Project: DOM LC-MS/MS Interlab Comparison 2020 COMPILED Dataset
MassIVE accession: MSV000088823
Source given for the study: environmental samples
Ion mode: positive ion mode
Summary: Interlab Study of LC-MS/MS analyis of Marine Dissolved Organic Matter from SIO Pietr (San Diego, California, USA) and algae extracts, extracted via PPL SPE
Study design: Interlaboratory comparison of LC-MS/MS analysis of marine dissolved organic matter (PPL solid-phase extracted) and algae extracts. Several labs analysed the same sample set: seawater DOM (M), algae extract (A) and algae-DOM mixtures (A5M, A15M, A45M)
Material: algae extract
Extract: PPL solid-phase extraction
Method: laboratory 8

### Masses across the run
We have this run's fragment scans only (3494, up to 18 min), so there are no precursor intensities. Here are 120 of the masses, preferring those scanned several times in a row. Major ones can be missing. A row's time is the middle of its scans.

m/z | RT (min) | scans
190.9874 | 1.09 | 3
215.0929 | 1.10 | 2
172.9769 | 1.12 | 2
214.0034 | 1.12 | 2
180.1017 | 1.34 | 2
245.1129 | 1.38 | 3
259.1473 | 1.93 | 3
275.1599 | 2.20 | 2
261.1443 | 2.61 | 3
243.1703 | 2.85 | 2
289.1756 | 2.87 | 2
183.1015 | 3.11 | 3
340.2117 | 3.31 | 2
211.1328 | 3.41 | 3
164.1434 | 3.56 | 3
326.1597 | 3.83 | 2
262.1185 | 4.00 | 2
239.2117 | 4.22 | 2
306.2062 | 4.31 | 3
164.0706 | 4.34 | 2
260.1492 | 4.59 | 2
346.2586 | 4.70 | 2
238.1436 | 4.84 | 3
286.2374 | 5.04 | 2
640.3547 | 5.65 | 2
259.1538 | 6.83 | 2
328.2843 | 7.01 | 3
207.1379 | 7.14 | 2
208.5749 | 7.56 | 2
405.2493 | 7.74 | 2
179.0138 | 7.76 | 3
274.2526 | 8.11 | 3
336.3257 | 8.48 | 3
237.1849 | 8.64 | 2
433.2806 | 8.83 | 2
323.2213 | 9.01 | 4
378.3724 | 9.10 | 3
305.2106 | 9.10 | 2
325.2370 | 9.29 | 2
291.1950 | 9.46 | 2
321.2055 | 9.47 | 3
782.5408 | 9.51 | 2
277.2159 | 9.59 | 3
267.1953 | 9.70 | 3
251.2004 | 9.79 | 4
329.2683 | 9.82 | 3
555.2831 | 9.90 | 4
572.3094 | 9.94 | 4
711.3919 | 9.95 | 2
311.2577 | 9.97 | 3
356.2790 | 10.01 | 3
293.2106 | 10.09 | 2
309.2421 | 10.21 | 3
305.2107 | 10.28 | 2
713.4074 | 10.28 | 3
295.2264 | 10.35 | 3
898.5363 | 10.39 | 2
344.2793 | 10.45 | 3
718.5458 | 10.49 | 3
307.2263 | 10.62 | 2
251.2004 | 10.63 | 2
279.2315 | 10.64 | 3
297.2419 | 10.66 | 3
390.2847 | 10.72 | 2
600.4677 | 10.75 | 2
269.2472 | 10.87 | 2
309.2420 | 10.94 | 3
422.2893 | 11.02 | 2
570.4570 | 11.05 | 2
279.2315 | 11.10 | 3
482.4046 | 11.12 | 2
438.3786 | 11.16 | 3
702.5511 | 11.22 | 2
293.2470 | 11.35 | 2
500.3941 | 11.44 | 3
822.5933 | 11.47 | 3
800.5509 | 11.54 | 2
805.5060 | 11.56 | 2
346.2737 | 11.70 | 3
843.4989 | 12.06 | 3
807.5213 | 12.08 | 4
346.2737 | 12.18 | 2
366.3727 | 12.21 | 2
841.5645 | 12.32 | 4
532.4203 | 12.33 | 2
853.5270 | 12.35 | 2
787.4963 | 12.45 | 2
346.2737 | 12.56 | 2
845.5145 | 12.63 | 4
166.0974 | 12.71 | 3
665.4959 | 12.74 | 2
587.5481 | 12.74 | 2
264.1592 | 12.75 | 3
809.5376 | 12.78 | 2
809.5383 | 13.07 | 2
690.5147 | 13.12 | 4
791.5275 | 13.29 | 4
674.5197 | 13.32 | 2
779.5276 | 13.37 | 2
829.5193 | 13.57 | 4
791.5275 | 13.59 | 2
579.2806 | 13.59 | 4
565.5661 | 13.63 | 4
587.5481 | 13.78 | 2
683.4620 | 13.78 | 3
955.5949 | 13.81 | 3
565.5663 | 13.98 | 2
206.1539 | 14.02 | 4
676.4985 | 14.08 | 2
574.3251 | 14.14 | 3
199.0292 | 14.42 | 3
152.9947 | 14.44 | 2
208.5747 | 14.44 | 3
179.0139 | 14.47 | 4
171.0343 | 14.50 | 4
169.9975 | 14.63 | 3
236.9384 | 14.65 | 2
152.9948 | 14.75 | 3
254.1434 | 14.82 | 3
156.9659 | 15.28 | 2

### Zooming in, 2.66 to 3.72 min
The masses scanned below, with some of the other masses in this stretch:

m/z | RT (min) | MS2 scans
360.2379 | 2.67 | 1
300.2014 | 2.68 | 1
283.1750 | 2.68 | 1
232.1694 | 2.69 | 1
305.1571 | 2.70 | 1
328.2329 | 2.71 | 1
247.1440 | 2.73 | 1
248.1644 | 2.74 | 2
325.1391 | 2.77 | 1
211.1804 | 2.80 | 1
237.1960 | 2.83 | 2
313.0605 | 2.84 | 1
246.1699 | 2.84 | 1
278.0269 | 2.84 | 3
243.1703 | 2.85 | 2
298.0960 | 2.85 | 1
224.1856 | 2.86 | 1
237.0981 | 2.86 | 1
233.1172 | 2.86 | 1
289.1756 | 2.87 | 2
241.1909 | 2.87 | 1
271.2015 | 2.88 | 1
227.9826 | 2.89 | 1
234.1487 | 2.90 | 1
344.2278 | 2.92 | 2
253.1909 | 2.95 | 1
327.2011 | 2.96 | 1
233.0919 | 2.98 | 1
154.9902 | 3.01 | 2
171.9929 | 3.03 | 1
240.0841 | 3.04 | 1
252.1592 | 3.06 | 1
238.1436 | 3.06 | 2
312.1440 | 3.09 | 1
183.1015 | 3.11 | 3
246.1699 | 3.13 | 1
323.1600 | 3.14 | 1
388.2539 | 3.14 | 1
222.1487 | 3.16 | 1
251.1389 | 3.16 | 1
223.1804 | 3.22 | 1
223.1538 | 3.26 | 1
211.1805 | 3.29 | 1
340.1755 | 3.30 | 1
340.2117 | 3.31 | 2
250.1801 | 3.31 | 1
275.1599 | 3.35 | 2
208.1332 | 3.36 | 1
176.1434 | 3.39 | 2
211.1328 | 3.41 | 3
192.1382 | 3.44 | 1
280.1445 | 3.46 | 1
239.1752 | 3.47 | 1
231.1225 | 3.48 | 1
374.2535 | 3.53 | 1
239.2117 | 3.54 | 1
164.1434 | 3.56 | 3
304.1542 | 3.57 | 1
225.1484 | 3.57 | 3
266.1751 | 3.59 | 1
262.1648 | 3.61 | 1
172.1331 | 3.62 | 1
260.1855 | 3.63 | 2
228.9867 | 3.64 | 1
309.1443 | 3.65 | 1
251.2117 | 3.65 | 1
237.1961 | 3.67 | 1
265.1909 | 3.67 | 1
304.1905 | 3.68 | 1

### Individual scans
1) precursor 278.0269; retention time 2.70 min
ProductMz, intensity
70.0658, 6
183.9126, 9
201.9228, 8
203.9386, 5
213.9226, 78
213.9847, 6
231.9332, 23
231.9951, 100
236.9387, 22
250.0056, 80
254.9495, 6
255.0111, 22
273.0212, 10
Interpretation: Likely metal adduct ion. Estimated probability 0.59.

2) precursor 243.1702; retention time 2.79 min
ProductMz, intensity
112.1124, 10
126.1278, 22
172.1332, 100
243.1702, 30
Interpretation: [M+H]+ of C12H22N2O3; a weak lead is 2-[[(2S)-2-aminopropanoyl]amino]-3-cyclohexylpropanoic acid, CC(N)C(=O)NC(CC1CCCCC1)C(=O)O or something close to it. Estimated probability 0.51.

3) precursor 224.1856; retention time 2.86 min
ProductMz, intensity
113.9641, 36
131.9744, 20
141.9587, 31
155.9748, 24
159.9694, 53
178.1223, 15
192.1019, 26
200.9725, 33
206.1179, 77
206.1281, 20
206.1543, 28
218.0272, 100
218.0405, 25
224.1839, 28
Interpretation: Best ion formula, uncertain: C10H26NO4+. The call may need more than this one scan. Much of the strong signal is not assigned to this ion.

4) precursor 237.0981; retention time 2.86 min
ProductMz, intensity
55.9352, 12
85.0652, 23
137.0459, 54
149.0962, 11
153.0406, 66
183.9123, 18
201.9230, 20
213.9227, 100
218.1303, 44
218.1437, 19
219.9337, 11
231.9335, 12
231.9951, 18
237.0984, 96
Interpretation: Fragments with one fitting formula: 137.0459 C5H5N4O+, 85.0652 C5H9O+.

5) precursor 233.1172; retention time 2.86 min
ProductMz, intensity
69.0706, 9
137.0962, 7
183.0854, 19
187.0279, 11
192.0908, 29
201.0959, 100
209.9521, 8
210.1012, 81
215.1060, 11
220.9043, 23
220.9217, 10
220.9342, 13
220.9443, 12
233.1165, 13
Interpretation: Losses from the precursor: H2O to 215.1060. Best ion formula, uncertain: C14H17O3+. May be an in-source fragment. Much of the strong signal is not assigned to this ion.

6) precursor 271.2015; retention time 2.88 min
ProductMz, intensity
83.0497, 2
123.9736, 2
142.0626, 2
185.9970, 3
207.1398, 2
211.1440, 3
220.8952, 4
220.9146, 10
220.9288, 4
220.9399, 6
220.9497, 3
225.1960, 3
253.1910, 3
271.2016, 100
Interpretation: Losses from the precursor: H2O to 253.1910, CH2O2 to 225.1960. Fragments with one fitting formula: 83.0497 C5H7O+.

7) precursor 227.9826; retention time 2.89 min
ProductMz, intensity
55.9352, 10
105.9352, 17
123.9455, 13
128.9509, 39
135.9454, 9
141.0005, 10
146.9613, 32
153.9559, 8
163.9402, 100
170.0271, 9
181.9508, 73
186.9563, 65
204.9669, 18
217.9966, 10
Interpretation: Likely inorganic or metal-containing ion. Estimated probability 0.80.

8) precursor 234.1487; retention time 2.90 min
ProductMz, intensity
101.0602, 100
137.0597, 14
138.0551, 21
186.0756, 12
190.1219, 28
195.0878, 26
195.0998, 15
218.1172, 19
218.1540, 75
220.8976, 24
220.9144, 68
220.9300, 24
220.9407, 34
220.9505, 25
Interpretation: Ion formula C14H20NO2+; adduct and structure open.

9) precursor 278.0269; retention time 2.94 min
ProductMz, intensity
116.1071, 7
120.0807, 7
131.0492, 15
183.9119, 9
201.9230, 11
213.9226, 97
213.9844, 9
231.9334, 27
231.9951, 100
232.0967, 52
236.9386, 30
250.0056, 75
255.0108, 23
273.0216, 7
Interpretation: Likely metal adduct ion. Estimated probability 0.59.

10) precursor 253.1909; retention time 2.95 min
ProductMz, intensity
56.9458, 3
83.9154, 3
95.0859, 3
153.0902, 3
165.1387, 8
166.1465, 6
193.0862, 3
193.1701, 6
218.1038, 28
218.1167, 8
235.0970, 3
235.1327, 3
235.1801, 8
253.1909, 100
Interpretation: Losses from the precursor: H2O to 235.1801, C2H4O2 to 193.1701. Ion formula C14H25N2O2+; adduct and structure open. This ion alone may not settle the call.

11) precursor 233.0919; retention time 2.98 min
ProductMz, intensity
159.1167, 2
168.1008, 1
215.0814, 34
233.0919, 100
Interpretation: Losses from the precursor: H2O to 215.0814. C12H13N2O3+; most likely C12H12N2O3 as [M+H]+. No structure assigned. Estimated probability 0.89.

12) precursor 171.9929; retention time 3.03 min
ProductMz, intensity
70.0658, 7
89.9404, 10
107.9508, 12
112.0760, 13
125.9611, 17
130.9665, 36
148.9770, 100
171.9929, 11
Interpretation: Likely inorganic or metal-containing ion. Estimated probability 0.80.

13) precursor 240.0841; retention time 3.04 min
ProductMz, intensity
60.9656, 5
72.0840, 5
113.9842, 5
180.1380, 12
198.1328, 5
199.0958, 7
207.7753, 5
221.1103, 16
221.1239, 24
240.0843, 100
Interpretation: Best ion formula, uncertain: C9H15NNaO5+. This ion alone may not settle the call.

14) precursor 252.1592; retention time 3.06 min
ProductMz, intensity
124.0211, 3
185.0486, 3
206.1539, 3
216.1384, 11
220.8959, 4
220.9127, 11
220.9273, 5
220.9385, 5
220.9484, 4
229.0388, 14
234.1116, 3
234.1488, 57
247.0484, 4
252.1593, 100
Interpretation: Losses from the precursor: H2O to 234.1488, 2 H2O to 216.1384. C14H22NO3+; most likely C14H21NO3 as [M+H]+. No structure assigned. Estimated probability 0.75.

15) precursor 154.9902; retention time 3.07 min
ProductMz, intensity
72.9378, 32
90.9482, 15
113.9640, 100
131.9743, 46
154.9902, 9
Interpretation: Likely inorganic or metal-containing ion. Estimated probability 0.80.

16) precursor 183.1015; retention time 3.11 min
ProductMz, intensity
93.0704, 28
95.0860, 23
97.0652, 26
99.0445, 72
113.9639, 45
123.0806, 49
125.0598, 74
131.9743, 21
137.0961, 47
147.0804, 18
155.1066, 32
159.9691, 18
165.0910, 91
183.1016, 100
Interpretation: Fragment formulas: 165.0910 C10H13O2+, 125.0598 C7H9O2+, 123.0806 C8H11O+, 99.0445 C5H7O2+. Ion formula C10H15O3+; adduct and structure open. May be an in-source fragment. Estimated probability 1.00.

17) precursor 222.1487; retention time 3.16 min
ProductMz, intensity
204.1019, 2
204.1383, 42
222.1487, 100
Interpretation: Ion formula C13H20NO2+; adduct and structure open. Estimated probability 0.99.

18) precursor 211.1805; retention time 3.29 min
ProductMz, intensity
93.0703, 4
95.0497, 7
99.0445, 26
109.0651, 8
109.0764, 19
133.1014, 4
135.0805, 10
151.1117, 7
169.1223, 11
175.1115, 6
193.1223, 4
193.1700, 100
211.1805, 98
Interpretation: Losses from the precursor: H2O to 193.1700. C12H23N2O+; most likely C12H22N2O as [M+H]+. No structure assigned. Estimated probability 0.81.

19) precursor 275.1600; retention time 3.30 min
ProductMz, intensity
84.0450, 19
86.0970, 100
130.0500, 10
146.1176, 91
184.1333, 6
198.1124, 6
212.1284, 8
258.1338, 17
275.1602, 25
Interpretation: Fragments: 258.1338 C12H20NO5+, 212.1284 C11H18NO3+, 146.1176 C7H16NO2+, 130.0500 C5H8NO3+, 86.0970 C5H12N+, 84.0450 C4H6NO+. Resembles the [M+H]+ spectrum of gamma-Glutamylleucine (CC(C)CC(NC(=O)CCC(N)C(=O)O)C(=O)O, m/z 261.1445); the precursor differs by +CH2. Ion C12H23N2O5+, neutral C12H22N2O5. Most simply one more CH2 (methylated form or homolog), position undetermined.

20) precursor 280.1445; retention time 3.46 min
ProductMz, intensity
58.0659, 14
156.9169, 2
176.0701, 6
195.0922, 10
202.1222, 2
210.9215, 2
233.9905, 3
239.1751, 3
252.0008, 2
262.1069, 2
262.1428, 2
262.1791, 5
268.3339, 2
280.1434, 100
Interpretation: Ion formula C17H18N3O+; adduct and structure open. This scan alone may not settle the call.

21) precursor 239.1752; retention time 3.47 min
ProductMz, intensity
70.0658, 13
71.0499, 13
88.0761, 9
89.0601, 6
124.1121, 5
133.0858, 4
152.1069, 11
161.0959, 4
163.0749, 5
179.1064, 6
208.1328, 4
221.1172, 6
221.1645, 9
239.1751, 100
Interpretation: Losses from the precursor: H2O to 221.1645, CH5N to 208.1328. Best ion formula, uncertain: C13H23N2O2+. Estimated probability 0.79.

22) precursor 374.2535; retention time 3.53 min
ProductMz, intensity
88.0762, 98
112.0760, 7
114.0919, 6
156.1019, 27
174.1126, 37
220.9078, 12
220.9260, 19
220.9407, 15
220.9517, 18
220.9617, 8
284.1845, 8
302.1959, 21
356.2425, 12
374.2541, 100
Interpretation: Best ion formula, uncertain: C19H36NO6+. Estimated probability 0.64.

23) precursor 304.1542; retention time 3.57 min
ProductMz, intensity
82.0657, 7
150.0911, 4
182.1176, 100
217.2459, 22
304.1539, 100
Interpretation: Neutral losses: C7H6O2 (benzoic acid) to 182.1176. Putatively Cocaine (C17H21NO4, [M+H]+): COC(=O)C1C(OC(=O)c2ccccc2)CC2CCC1N2C A positional isomer or stereoisomer could give the same spectrum.

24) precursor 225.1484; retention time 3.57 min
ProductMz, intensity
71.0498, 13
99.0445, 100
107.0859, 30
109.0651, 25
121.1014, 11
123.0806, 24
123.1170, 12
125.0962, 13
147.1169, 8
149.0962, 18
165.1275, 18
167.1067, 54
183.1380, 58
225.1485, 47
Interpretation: Ion formula C13H21O3+; adduct and structure open. Estimated probability 1.00.

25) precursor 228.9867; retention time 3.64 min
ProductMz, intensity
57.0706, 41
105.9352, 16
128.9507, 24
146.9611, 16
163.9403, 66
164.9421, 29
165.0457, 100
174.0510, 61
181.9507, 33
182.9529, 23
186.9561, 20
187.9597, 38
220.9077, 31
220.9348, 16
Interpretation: Unassigned.

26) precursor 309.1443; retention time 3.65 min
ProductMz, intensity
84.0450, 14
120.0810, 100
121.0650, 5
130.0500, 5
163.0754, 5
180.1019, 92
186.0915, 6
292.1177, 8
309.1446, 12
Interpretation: Peaks explained: 180.1019 C10H14NO2+, 120.0810 C8H10N+. C15H21N2O5+; most likely C15H20N2O5 as [M+H]+. No structure assigned. Estimated probability 1.00.
Possible structures for C15H20N2O5 [M+H]+ (probability):
  COC(=O)C(Cc1ccccc1)NC(=O)CCC(N)C(=O)O (in silico) 0.23
  something else 0.77

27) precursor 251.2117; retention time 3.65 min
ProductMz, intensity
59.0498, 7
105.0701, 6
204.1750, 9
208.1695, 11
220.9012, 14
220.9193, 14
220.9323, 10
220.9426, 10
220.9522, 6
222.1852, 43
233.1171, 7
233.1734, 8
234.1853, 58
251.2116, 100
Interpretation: Losses from the precursor: NH3 to 234.1853. Fragments with one fitting formula: 105.0701 C8H9+. Ranked ion formulas (unconfirmed): C15H27N2O+ 0.92. If right, neutral C15H26N2O, [M+H]+.

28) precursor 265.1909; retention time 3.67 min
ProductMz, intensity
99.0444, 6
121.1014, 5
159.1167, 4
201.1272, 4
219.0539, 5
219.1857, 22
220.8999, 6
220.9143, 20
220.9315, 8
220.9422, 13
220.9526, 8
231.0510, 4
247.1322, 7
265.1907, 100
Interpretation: Losses from the precursor: CH2O2 to 219.1857. Fragments with one fitting formula: 159.1167 C12H15+, 121.1014 C9H13+, 99.0444 C5H7O2+.

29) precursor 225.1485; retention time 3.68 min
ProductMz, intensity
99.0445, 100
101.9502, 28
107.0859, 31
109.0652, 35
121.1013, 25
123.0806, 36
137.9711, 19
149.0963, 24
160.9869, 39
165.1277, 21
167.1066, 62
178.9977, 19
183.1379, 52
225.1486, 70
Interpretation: Assigned ions: 183.1379 C11H19O2+, 167.1066 C10H15O2+, 123.0806 C8H11O+, 109.0652 C7H9O+, 107.0859 C8H11+, 99.0445 C5H7O2+. Ion formula C13H21O3+; adduct and structure open. Estimated probability 1.00.

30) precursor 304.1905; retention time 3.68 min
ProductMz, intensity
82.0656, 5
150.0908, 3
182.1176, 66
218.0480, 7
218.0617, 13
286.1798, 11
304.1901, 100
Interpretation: Assigned product ions: 286.1798 C18H24NO2+, 182.1176 C10H16NO2+, 150.0908 C9H12NO+, 82.0656 C5H8N+. Ion formula C18H26NO3+; adduct and structure open. Estimated probability 1.00.

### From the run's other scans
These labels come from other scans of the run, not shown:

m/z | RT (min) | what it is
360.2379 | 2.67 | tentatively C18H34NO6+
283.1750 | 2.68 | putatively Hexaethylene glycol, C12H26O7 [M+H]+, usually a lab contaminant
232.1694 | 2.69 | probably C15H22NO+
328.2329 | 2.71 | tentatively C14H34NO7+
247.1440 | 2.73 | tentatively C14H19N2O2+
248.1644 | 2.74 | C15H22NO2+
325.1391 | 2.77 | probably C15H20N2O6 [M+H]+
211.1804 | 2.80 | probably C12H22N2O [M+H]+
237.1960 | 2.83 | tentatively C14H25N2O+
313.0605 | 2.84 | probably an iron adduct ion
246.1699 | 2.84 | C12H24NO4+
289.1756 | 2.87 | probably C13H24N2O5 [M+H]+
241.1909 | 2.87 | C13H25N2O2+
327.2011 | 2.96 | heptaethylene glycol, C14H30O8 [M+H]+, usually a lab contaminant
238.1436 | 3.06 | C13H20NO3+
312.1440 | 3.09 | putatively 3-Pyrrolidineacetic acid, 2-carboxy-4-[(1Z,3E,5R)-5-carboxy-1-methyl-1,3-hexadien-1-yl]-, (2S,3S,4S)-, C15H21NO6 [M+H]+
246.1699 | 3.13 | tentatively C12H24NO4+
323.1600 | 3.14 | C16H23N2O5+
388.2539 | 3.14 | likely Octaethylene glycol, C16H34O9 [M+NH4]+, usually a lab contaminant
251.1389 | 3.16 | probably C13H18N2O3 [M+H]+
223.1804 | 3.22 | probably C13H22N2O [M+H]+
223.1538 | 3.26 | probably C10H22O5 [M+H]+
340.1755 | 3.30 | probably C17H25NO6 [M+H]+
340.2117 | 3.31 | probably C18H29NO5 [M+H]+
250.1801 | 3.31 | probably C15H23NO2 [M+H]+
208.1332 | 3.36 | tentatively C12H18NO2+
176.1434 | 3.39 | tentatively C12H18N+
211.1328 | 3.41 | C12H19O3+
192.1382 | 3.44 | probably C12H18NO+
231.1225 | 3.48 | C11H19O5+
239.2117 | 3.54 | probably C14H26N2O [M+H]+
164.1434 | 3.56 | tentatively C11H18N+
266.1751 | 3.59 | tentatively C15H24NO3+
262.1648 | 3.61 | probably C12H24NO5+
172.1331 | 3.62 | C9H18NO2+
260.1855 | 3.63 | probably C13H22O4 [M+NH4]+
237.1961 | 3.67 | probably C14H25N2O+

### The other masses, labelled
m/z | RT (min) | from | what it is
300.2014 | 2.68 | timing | probably [M+NH4]+ of the molecule that gives 283.1750 (putatively Hexaethylene glycol), usually a lab contaminant
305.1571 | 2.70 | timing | probably [M+Na]+ of the molecule that gives 283.1750 (putatively Hexaethylene glycol), usually a lab contaminant
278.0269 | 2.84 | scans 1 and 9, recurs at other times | probably a metal adduct ion (perhaps background, or a peak's tail)
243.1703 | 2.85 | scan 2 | tentatively 2-[[(2S)-2-aminopropanoyl]amino]-3-cyclohexylpropanoic acid or an isomer, C12H22N2O3 [M+H]+
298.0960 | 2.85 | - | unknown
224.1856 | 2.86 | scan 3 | tentatively C10H26NO4+ (the spectrum may be mixed)
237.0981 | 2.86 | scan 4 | unknown
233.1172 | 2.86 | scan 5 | tentatively C14H17O3+ (the spectrum may be mixed)
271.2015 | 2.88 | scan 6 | unknown
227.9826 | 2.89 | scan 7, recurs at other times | probably an inorganic or metal-containing ion (perhaps background, or a peak's tail)
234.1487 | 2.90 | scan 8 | probably C14H20NO2+
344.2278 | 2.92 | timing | probably [M+NH4]+ of the molecule that gives 327.2011 (heptaethylene glycol), usually a lab contaminant
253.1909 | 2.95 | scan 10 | probably C14H25N2O2+
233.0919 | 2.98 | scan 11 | probably C12H12N2O3 [M+H]+
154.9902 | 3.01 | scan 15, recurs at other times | probably an inorganic or metal-containing ion (perhaps background, or a peak's tail)
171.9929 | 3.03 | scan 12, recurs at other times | probably an inorganic or metal-containing ion (perhaps background, or a peak's tail)
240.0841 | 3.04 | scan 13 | tentatively C9H15NNaO5+
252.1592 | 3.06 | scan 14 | probably C14H21NO3 [M+H]+
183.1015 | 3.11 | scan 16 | C10H15O3+
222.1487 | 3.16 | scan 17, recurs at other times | C13H20NO2+ (perhaps background, or a peak's tail)
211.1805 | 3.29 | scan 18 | probably C12H22N2O [M+H]+
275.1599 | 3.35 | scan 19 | probably C12H22N2O5 [M+H]+
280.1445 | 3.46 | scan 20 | probably C17H18N3O+
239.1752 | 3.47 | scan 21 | tentatively C13H23N2O2+
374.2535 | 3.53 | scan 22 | tentatively C19H36NO6+
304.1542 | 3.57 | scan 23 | putatively Cocaine, C17H21NO4 [M+H]+
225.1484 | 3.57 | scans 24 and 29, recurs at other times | C13H21O3+ (perhaps background, or a peak's tail)
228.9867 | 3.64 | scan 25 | unknown
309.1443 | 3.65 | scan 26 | probably C15H20N2O5 [M+H]+
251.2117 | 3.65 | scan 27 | unknown
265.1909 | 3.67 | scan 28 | unknown
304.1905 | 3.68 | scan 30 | C18H26NO3+

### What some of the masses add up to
- At 2.68 min, 3 masses probably come from one molecule, putatively Hexaethylene glycol (C12H26O7), usually a lab contaminant: 283.1750 [M+H]+, 305.1571 [M+Na]+ and 300.2014 [M+NH4]+.
- At 2.96 min, 2 masses probably come from one molecule, heptaethylene glycol (C14H30O8), usually a lab contaminant: 327.2011 [M+H]+ and 344.2278 [M+NH4]+.